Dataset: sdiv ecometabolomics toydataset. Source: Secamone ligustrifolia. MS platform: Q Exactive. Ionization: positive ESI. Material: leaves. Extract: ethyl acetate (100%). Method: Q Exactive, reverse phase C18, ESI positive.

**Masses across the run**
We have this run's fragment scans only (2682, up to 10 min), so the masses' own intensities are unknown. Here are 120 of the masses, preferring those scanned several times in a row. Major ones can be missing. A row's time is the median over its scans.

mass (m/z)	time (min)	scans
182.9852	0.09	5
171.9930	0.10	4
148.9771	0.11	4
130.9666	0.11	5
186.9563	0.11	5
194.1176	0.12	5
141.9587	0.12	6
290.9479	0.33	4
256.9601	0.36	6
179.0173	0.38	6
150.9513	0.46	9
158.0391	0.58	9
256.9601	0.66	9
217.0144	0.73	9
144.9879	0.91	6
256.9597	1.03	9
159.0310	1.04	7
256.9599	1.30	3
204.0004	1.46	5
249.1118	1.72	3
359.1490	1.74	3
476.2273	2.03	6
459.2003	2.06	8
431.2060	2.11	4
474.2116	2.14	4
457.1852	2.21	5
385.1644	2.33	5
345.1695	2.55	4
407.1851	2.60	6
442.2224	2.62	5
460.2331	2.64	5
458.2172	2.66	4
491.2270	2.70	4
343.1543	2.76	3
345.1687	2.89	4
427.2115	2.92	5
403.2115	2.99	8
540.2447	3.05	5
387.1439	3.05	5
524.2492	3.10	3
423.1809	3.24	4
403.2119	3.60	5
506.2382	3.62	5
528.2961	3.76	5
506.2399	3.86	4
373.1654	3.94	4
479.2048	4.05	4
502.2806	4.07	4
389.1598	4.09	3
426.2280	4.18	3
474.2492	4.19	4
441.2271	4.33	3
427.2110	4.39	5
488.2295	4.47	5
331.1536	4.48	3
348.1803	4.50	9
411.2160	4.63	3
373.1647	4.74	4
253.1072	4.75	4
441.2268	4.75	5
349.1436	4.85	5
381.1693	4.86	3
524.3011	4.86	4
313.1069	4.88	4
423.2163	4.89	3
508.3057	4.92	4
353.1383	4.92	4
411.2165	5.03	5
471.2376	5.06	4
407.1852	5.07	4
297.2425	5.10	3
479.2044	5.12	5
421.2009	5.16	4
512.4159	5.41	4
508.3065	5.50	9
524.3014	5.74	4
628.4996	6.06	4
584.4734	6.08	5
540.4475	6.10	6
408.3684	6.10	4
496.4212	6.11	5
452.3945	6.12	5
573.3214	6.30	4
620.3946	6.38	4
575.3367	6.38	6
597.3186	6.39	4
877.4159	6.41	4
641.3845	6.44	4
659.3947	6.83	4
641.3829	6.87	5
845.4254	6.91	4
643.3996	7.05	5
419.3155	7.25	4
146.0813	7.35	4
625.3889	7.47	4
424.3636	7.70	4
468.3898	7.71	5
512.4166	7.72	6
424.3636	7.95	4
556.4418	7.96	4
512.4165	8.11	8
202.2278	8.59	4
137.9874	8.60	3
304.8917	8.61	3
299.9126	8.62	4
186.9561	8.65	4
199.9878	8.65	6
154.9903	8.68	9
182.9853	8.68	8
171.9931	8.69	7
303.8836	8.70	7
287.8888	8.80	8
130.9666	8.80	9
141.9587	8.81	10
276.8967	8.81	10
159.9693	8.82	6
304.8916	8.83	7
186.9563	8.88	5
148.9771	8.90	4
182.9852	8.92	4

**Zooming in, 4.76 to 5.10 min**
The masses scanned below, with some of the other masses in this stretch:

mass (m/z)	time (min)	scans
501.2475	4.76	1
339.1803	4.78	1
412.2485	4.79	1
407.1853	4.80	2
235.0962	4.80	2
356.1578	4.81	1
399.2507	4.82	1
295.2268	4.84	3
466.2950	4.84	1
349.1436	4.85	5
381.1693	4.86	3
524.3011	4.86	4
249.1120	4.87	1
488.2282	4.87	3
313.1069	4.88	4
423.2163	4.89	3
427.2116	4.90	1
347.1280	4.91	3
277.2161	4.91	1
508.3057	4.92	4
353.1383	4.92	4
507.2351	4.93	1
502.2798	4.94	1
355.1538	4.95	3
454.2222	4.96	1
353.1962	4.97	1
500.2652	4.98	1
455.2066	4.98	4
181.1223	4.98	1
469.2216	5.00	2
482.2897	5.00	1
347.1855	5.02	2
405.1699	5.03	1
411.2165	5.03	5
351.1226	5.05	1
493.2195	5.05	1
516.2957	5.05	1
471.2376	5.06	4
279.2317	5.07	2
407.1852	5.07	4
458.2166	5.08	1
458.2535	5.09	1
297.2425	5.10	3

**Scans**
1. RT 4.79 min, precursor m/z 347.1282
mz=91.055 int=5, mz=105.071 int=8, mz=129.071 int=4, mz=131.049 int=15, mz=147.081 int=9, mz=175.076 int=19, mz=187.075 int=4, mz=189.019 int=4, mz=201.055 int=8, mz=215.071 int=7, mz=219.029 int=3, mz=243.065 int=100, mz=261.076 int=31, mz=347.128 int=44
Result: Likely formula C22H18O4 ([M+H]+, ion C22H19O4+). (p = 0.95).
Assigned peaks: m/z 91.055 C7H7+ | m/z 105.071 C8H9+ | m/z 131.049 C9H7O+ | m/z 147.081 C10H11O+ | m/z 175.076 C11H11O2+ | m/z 201.055 C12H9O3+ | m/z 215.071 C13H11O3+ | m/z 243.065 C14H11O4+ | m/z 347.128 C22H19O4+ precursor

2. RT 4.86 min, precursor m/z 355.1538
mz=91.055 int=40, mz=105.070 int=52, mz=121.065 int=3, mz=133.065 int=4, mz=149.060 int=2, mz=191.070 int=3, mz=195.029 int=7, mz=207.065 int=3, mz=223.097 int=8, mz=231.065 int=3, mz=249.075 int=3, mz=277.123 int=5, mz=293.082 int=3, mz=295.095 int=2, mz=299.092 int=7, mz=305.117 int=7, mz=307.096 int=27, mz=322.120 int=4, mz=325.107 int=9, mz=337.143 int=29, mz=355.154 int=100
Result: Likely formula C21H22O5 ([M+H]+, ion C21H23O5+). (p = 0.99). Likely class: Linear 1,3-diarylpropanoids.
Assigned peaks: m/z 91.055 C7H7+ | m/z 105.070 C8H9+ | m/z 121.065 C8H9O+ | m/z 133.065 C9H9O+ | m/z 149.060 C9H9O2+ | m/z 195.029 C9H7O5+ | m/z 223.097 C12H15O4+ | m/z 231.065 C13H11O4+ | m/z 277.123 C19H17O2+ (loss of C2H6O3) | m/z 293.082 C18H13O4+ | m/z 299.092 C17H15O5+ (loss of C4H8) | m/z 325.107 C19H17O5+ (loss of C2H6) | m/z 355.154 C21H23O5+ precursor

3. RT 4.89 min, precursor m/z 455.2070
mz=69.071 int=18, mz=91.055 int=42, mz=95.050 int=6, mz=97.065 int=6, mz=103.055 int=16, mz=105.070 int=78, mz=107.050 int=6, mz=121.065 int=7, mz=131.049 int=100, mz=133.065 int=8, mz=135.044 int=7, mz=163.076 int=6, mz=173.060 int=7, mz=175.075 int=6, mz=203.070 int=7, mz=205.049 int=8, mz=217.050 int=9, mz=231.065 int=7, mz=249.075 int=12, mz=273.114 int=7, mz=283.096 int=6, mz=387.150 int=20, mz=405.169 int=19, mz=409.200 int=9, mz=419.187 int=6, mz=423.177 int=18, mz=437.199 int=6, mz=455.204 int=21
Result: The ion is C26H31O7+. (p = 1.00).
Assigned peaks: m/z 69.071 C5H9+ | m/z 91.055 C7H7+ | m/z 95.050 C6H7O+ | m/z 97.065 C6H9O+ | m/z 103.055 C8H7+ | m/z 105.070 C8H9+ | m/z 107.050 C7H7O+ | m/z 121.065 C8H9O+ | m/z 131.049 C9H7O+ | m/z 133.065 C9H9O+ | m/z 135.044 C8H7O2+ | m/z 163.076 C10H11O2+ | m/z 173.060 C11H9O2+ | m/z 205.049 C11H9O4+ | m/z 217.050 C12H9O4+ | m/z 231.065 C13H11O4+ | m/z 273.114 C16H17O4+ | m/z 419.187 C26H27O5+ (loss of 2 H2O) | m/z 437.199 C26H29O6+ (loss of H2O) | m/z 455.204 C26H31O7+ precursor

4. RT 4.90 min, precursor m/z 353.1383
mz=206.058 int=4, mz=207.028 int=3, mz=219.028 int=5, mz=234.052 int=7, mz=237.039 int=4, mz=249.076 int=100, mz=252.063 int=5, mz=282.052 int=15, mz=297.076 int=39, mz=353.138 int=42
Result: Likely formula C21H20O5 ([M+H]+, ion C21H21O5+).

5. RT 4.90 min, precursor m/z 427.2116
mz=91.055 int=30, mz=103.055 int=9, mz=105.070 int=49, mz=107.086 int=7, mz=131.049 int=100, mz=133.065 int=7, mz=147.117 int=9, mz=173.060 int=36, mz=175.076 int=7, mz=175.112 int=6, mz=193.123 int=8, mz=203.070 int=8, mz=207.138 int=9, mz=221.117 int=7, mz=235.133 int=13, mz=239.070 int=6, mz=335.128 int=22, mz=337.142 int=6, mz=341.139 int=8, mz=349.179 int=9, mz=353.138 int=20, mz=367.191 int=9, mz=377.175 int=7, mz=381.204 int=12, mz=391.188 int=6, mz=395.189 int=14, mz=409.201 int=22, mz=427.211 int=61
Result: Likely formula C25H30O6 ([M+H]+, ion C25H31O6+). (p = 0.83).
Assigned peaks: m/z 91.055 C7H7+ | m/z 103.055 C8H7+ | m/z 105.070 C8H9+ | m/z 107.086 C8H11+ | m/z 131.049 C9H7O+ | m/z 133.065 C9H9O+ | m/z 147.117 C11H15+ | m/z 173.060 C11H9O2+ | m/z 175.076 C11H11O2+ | m/z 175.112 C12H15O+ | m/z 193.123 C12H17O2+ | m/z 203.070 C12H11O3+ | m/z 207.138 C13H19O2+ | m/z 341.139 C20H21O5+ (loss of C5H10O) | m/z 367.191 C23H27O4+ (loss of C2H4O2) | m/z 377.175 C24H25O4+ | m/z 409.201 C25H29O5+ (loss of H2O) | m/z 427.211 C25H31O6+ precursor

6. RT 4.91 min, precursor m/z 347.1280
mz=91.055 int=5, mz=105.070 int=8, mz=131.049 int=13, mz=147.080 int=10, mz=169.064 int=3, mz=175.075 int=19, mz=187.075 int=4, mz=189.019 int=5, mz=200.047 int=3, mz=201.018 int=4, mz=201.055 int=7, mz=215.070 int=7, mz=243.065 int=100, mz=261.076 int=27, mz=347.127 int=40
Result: Likely formula C22H18O4 ([M+H]+, ion C22H19O4+).

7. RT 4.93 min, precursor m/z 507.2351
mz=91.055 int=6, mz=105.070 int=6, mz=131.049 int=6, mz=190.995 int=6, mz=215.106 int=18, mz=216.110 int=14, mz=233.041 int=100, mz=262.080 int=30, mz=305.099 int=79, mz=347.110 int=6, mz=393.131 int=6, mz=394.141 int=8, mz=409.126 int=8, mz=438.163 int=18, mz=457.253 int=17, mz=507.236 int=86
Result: Fragments with one fitting formula: 105.070 C8H9+, 91.055 C7H7+. Formula: undetermined. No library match.

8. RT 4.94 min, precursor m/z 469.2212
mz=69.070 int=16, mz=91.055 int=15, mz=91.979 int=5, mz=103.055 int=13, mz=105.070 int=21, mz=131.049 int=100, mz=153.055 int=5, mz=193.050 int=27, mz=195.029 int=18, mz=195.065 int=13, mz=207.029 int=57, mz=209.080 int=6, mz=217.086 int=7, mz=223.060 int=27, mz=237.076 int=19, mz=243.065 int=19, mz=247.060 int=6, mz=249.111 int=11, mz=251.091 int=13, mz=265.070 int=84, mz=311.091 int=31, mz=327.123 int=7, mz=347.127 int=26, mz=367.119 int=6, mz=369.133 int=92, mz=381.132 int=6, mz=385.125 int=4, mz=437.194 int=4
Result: Fragments with one fitting formula: 153.055 C8H9O3+, 105.070 C8H9+, 103.055 C8H7+, 91.055 C7H7+, 69.070 C5H9+. Formula: undetermined. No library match.

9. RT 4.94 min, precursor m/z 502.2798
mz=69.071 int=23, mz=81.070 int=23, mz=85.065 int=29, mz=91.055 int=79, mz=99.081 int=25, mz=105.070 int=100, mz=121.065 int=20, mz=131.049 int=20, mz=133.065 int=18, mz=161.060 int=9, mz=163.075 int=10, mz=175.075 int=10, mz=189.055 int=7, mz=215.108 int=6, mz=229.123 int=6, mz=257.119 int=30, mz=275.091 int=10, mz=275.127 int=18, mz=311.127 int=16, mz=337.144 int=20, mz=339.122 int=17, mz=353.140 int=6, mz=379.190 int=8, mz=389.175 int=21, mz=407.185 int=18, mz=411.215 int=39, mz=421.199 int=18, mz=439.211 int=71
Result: Tentative composition C28H40NO7+. (p = 0.54).
Assigned peaks: m/z 69.071 C5H9+ | m/z 81.070 C6H9+ | m/z 85.065 C5H9O+ | m/z 91.055 C7H7+ | m/z 99.081 C6H11O+ | m/z 105.070 C8H9+ | m/z 121.065 C8H9O+ | m/z 131.049 C9H7O+ | m/z 133.065 C9H9O+ | m/z 161.060 C10H9O2+ | m/z 163.075 C10H11O2+ | m/z 175.075 C11H11O2+ | m/z 189.055 C11H9O3+ | m/z 215.108 C14H15O2+ | m/z 229.123 C15H17O2+ | m/z 257.119 C16H17O3+ | m/z 275.091 C15H15O5+ | m/z 389.175 C25H25O4+ | m/z 407.185 C25H27O5+

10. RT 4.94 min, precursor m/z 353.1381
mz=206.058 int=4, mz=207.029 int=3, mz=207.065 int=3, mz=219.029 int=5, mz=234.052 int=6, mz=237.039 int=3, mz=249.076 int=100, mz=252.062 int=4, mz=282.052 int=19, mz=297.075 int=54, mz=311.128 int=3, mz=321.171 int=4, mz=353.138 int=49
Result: Likely formula C21H20O5 ([M+H]+, ion C21H21O5+).

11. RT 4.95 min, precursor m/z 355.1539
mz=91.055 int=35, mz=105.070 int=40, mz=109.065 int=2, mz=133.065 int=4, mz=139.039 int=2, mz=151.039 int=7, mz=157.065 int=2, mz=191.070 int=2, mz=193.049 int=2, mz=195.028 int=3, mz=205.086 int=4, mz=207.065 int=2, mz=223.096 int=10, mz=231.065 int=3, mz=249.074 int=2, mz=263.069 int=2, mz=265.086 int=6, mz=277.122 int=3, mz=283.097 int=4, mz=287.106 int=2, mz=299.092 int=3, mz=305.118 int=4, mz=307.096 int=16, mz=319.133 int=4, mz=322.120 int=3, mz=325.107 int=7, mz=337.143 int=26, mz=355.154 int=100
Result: Likely formula C21H22O5 ([M+H]+, ion C21H23O5+). (p = 0.99).
Assigned peaks: m/z 91.055 C7H7+ | m/z 105.070 C8H9+ | m/z 109.065 C7H9O+ | m/z 133.065 C9H9O+ | m/z 139.039 C7H7O3+ | m/z 151.039 C8H7O3+ | m/z 157.065 C11H9O+ | m/z 191.070 C11H11O3+ | m/z 231.065 C13H11O4+ | m/z 283.097 C17H15O4+ (loss of C4H8O) | m/z 299.092 C17H15O5+ (loss of C4H8) | m/z 305.118 C20H17O3+ | m/z 319.133 C21H19O3+ (loss of 2 H2O) | m/z 355.154 C21H23O5+ precursor

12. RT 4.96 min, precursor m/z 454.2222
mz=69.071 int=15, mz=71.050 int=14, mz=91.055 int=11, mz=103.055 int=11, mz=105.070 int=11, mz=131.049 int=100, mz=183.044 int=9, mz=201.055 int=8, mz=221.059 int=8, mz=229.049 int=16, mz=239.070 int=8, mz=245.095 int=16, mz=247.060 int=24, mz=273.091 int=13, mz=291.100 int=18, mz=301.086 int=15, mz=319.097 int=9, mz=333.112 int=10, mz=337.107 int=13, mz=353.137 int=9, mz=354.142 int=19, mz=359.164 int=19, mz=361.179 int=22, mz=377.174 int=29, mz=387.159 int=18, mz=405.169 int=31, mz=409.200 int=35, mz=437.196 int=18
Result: Tentative composition C26H32NO6+.

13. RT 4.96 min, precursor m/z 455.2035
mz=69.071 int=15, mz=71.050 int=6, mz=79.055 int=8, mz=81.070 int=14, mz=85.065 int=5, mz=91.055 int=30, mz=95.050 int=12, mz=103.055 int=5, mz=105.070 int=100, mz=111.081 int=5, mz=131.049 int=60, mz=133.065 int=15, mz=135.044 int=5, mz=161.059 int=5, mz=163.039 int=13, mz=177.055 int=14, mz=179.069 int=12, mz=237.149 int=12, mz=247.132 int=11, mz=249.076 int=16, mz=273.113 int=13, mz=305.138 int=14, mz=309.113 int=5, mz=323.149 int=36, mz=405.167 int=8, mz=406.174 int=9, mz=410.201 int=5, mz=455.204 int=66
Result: Fragments with one fitting formula: 111.081 C7H11O+, 105.070 C8H9+, 95.050 C6H7O+, 91.055 C7H7+, 81.070 C6H9+, 79.055 C6H7+, 71.050 C4H7O+, 69.071 C5H9+. Formula: undetermined. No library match.

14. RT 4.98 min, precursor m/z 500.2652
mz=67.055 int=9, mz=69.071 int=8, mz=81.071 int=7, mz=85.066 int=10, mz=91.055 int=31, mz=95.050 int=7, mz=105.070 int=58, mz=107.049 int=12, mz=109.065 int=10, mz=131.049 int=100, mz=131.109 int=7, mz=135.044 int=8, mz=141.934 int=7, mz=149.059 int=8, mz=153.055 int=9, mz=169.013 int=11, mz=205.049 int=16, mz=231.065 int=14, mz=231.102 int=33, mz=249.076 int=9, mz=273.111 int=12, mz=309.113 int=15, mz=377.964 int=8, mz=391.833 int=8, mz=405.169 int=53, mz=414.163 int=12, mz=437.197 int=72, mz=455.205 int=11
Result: Fragments with one fitting formula: 107.049 C7H7O+, 105.070 C8H9+, 95.050 C6H7O+, 91.055 C7H7+, 85.066 C5H9O+, 81.071 C6H9+, 69.071 C5H9+, 67.055 C5H7+. Formula candidates: C28H38NO7+, score 0.41. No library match.

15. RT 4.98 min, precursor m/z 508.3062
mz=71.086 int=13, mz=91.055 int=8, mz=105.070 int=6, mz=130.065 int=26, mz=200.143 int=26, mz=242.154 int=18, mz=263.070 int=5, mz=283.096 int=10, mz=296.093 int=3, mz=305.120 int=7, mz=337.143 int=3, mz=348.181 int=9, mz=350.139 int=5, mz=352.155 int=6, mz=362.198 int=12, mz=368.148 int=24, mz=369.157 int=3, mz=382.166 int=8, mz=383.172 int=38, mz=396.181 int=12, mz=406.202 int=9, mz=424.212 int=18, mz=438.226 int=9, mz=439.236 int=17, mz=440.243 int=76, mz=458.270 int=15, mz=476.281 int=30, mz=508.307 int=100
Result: Tentative composition C31H42NO5+. This scan alone may not settle the call. (p = 0.77).
Assigned peaks: m/z 71.086 C5H11+ | m/z 91.055 C7H7+ | m/z 105.070 C8H9+ | m/z 130.065 C9H8N+ | m/z 200.143 C14H18N+ | m/z 242.154 C16H20NO+ | m/z 263.070 C17H11O3+ | m/z 283.096 C17H15O4+ | m/z 296.093 C17H14NO4+ | m/z 348.181 C19H26NO5+ | m/z 350.139 C21H20NO4+ | m/z 352.155 C21H22NO4+ | m/z 362.198 C20H28NO5+ | m/z 382.166 C22H24NO5+ | m/z 396.181 C23H26NO5+ | m/z 406.202 C25H28NO4+ | m/z 424.212 C25H30NO5+ (loss of C6H12) | m/z 439.236 C26H33NO5+• | m/z 440.243 C26H34NO5+ (loss of C5H8) | m/z 458.270 C30H36NO3+ | m/z 476.281 C30H38NO4+ (loss of CH4O) | m/z 508.307 C31H42NO5+ precursor

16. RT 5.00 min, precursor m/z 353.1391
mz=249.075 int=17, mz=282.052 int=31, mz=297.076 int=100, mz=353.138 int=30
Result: Likely formula C21H20O5 ([M+H]+, ion C21H21O5+).

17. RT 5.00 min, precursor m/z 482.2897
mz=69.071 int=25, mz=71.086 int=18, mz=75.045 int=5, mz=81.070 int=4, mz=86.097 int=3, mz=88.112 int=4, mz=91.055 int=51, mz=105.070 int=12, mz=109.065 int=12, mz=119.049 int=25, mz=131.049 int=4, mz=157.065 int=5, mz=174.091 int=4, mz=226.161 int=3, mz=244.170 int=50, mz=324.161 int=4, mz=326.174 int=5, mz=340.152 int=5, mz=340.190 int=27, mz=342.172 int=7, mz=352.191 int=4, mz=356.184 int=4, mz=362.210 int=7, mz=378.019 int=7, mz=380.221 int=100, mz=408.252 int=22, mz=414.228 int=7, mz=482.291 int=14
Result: Fragments with one fitting formula: 109.065 C7H9O+, 105.070 C8H9+, 91.055 C7H7+, 71.086 C5H11+, 69.071 C5H9+. Formula: undetermined. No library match.

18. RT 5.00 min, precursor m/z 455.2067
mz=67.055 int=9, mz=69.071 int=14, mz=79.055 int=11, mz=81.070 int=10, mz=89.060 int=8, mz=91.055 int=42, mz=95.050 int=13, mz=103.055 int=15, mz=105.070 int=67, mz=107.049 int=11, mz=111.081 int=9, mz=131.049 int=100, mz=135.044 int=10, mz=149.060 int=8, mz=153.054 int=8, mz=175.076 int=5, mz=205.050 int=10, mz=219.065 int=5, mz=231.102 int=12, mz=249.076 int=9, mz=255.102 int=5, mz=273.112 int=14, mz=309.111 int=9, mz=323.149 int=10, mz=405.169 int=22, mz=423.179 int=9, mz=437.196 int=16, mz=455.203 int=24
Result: The ion is C26H31O7+. (p = 0.99).
Assigned peaks: m/z 67.055 C5H7+ | m/z 69.071 C5H9+ | m/z 79.055 C6H7+ | m/z 81.070 C6H9+ | m/z 91.055 C7H7+ | m/z 95.050 C6H7O+ | m/z 103.055 C8H7+ | m/z 105.070 C8H9+ | m/z 107.049 C7H7O+ | m/z 111.081 C7H11O+ | m/z 131.049 C9H7O+ | m/z 135.044 C8H7O2+ | m/z 149.060 C9H9O2+ | m/z 175.076 C11H11O2+ | m/z 205.050 C11H9O4+ | m/z 219.065 C12H11O4+ | m/z 231.102 C14H15O3+ | m/z 249.076 C13H13O5+ | m/z 255.102 C16H15O3+ | m/z 437.196 C26H29O6+ (loss of H2O) | m/z 455.203 C26H31O7+ precursor

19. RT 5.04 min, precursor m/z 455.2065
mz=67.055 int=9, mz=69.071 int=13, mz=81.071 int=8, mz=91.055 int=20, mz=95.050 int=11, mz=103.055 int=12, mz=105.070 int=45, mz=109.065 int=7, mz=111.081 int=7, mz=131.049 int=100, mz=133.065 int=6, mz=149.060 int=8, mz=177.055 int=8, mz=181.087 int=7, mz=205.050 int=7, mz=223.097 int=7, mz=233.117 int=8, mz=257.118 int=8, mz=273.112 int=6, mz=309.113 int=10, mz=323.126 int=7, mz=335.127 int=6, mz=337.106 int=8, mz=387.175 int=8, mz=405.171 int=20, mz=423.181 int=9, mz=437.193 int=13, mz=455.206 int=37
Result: The ion is C26H31O7+. (p = 0.99).
Assigned peaks: m/z 67.055 C5H7+ | m/z 69.071 C5H9+ | m/z 81.071 C6H9+ | m/z 91.055 C7H7+ | m/z 95.050 C6H7O+ | m/z 103.055 C8H7+ | m/z 105.070 C8H9+ | m/z 109.065 C7H9O+ | m/z 111.081 C7H11O+ | m/z 131.049 C9H7O+ | m/z 133.065 C9H9O+ | m/z 149.060 C9H9O2+ | m/z 177.055 C10H9O3+ | m/z 181.087 C10H13O3+ | m/z 205.050 C11H9O4+ | m/z 223.097 C12H15O4+ | m/z 233.117 C14H17O3+ | m/z 257.118 C16H17O3+ | m/z 273.112 C16H17O4+ | m/z 309.113 C19H17O4+ | m/z 405.171 C25H25O5+ | m/z 423.181 C25H27O6+ (loss of CH4O) | m/z 455.206 C26H31O7+ precursor

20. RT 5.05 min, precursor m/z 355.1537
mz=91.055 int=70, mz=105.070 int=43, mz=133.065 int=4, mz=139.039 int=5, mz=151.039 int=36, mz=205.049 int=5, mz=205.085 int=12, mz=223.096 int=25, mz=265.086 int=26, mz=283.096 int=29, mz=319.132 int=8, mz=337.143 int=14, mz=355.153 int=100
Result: Fragments with one fitting formula: 105.070 C8H9+, 91.055 C7H7+. Formula candidates: C15H24N4O4P+, score 0.17. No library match.

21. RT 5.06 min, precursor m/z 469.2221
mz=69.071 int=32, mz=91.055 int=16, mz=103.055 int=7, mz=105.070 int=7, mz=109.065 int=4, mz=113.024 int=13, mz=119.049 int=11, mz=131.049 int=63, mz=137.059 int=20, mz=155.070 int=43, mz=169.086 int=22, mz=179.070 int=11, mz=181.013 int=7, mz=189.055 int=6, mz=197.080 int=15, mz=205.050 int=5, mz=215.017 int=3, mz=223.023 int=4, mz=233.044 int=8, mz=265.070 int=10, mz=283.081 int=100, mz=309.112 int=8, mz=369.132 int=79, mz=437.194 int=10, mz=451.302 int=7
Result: Fragments with one fitting formula: 113.024 C5H5O3+, 105.070 C8H9+, 103.055 C8H7+, 91.055 C7H7+, 69.071 C5H9+. Formula: undetermined. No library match.

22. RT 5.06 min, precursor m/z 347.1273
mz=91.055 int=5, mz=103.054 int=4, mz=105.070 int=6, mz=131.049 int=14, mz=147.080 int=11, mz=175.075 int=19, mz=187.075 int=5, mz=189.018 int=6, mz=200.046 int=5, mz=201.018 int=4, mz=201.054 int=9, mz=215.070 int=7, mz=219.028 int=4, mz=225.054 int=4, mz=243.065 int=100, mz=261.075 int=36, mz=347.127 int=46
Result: Fragments with one fitting formula: 105.070 C8H9+, 91.055 C7H7+. Formula: undetermined. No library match.

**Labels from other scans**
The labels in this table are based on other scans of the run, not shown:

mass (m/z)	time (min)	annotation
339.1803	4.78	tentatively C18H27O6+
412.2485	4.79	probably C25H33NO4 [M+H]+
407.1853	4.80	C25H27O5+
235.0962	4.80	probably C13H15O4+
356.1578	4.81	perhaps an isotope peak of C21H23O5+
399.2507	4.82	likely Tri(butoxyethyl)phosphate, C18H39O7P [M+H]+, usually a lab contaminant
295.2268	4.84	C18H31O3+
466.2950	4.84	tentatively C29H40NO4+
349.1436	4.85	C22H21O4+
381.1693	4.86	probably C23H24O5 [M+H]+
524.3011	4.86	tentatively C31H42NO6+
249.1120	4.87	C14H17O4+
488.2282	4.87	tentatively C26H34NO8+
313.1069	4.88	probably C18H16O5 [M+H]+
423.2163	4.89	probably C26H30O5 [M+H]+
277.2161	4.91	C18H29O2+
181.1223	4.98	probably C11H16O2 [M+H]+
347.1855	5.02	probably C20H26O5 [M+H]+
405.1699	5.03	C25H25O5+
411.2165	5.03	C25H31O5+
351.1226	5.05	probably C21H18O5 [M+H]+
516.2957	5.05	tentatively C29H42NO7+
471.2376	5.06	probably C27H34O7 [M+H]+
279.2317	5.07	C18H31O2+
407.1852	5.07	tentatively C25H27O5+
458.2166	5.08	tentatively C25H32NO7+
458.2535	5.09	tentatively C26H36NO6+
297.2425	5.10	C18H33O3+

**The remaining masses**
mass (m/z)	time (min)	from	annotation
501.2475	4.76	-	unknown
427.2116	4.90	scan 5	probably C25H30O6 [M+H]+
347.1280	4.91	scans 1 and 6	probably C22H18O4 [M+H]+
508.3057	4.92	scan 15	tentatively C31H42NO5+
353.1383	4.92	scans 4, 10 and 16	probably C21H20O5 [M+H]+
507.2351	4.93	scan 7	unknown
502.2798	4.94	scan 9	tentatively C28H40NO7+
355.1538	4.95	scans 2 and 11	probably C21H22O5 [M+H]+
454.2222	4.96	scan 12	tentatively C26H32NO6+
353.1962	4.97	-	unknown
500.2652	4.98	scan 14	unknown
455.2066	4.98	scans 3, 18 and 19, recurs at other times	C26H31O7+ (perhaps background, or a peak's tail)
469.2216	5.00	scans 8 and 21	unknown
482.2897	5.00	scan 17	unknown
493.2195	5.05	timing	probably [M+Na]+ of the molecule that gives 471.2376 (C27H34O7)

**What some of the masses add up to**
- At 5.06 min, 2 masses probably come from one molecule, C27H34O7: 471.2376 [M+H]+ and 493.2195 [M+Na]+.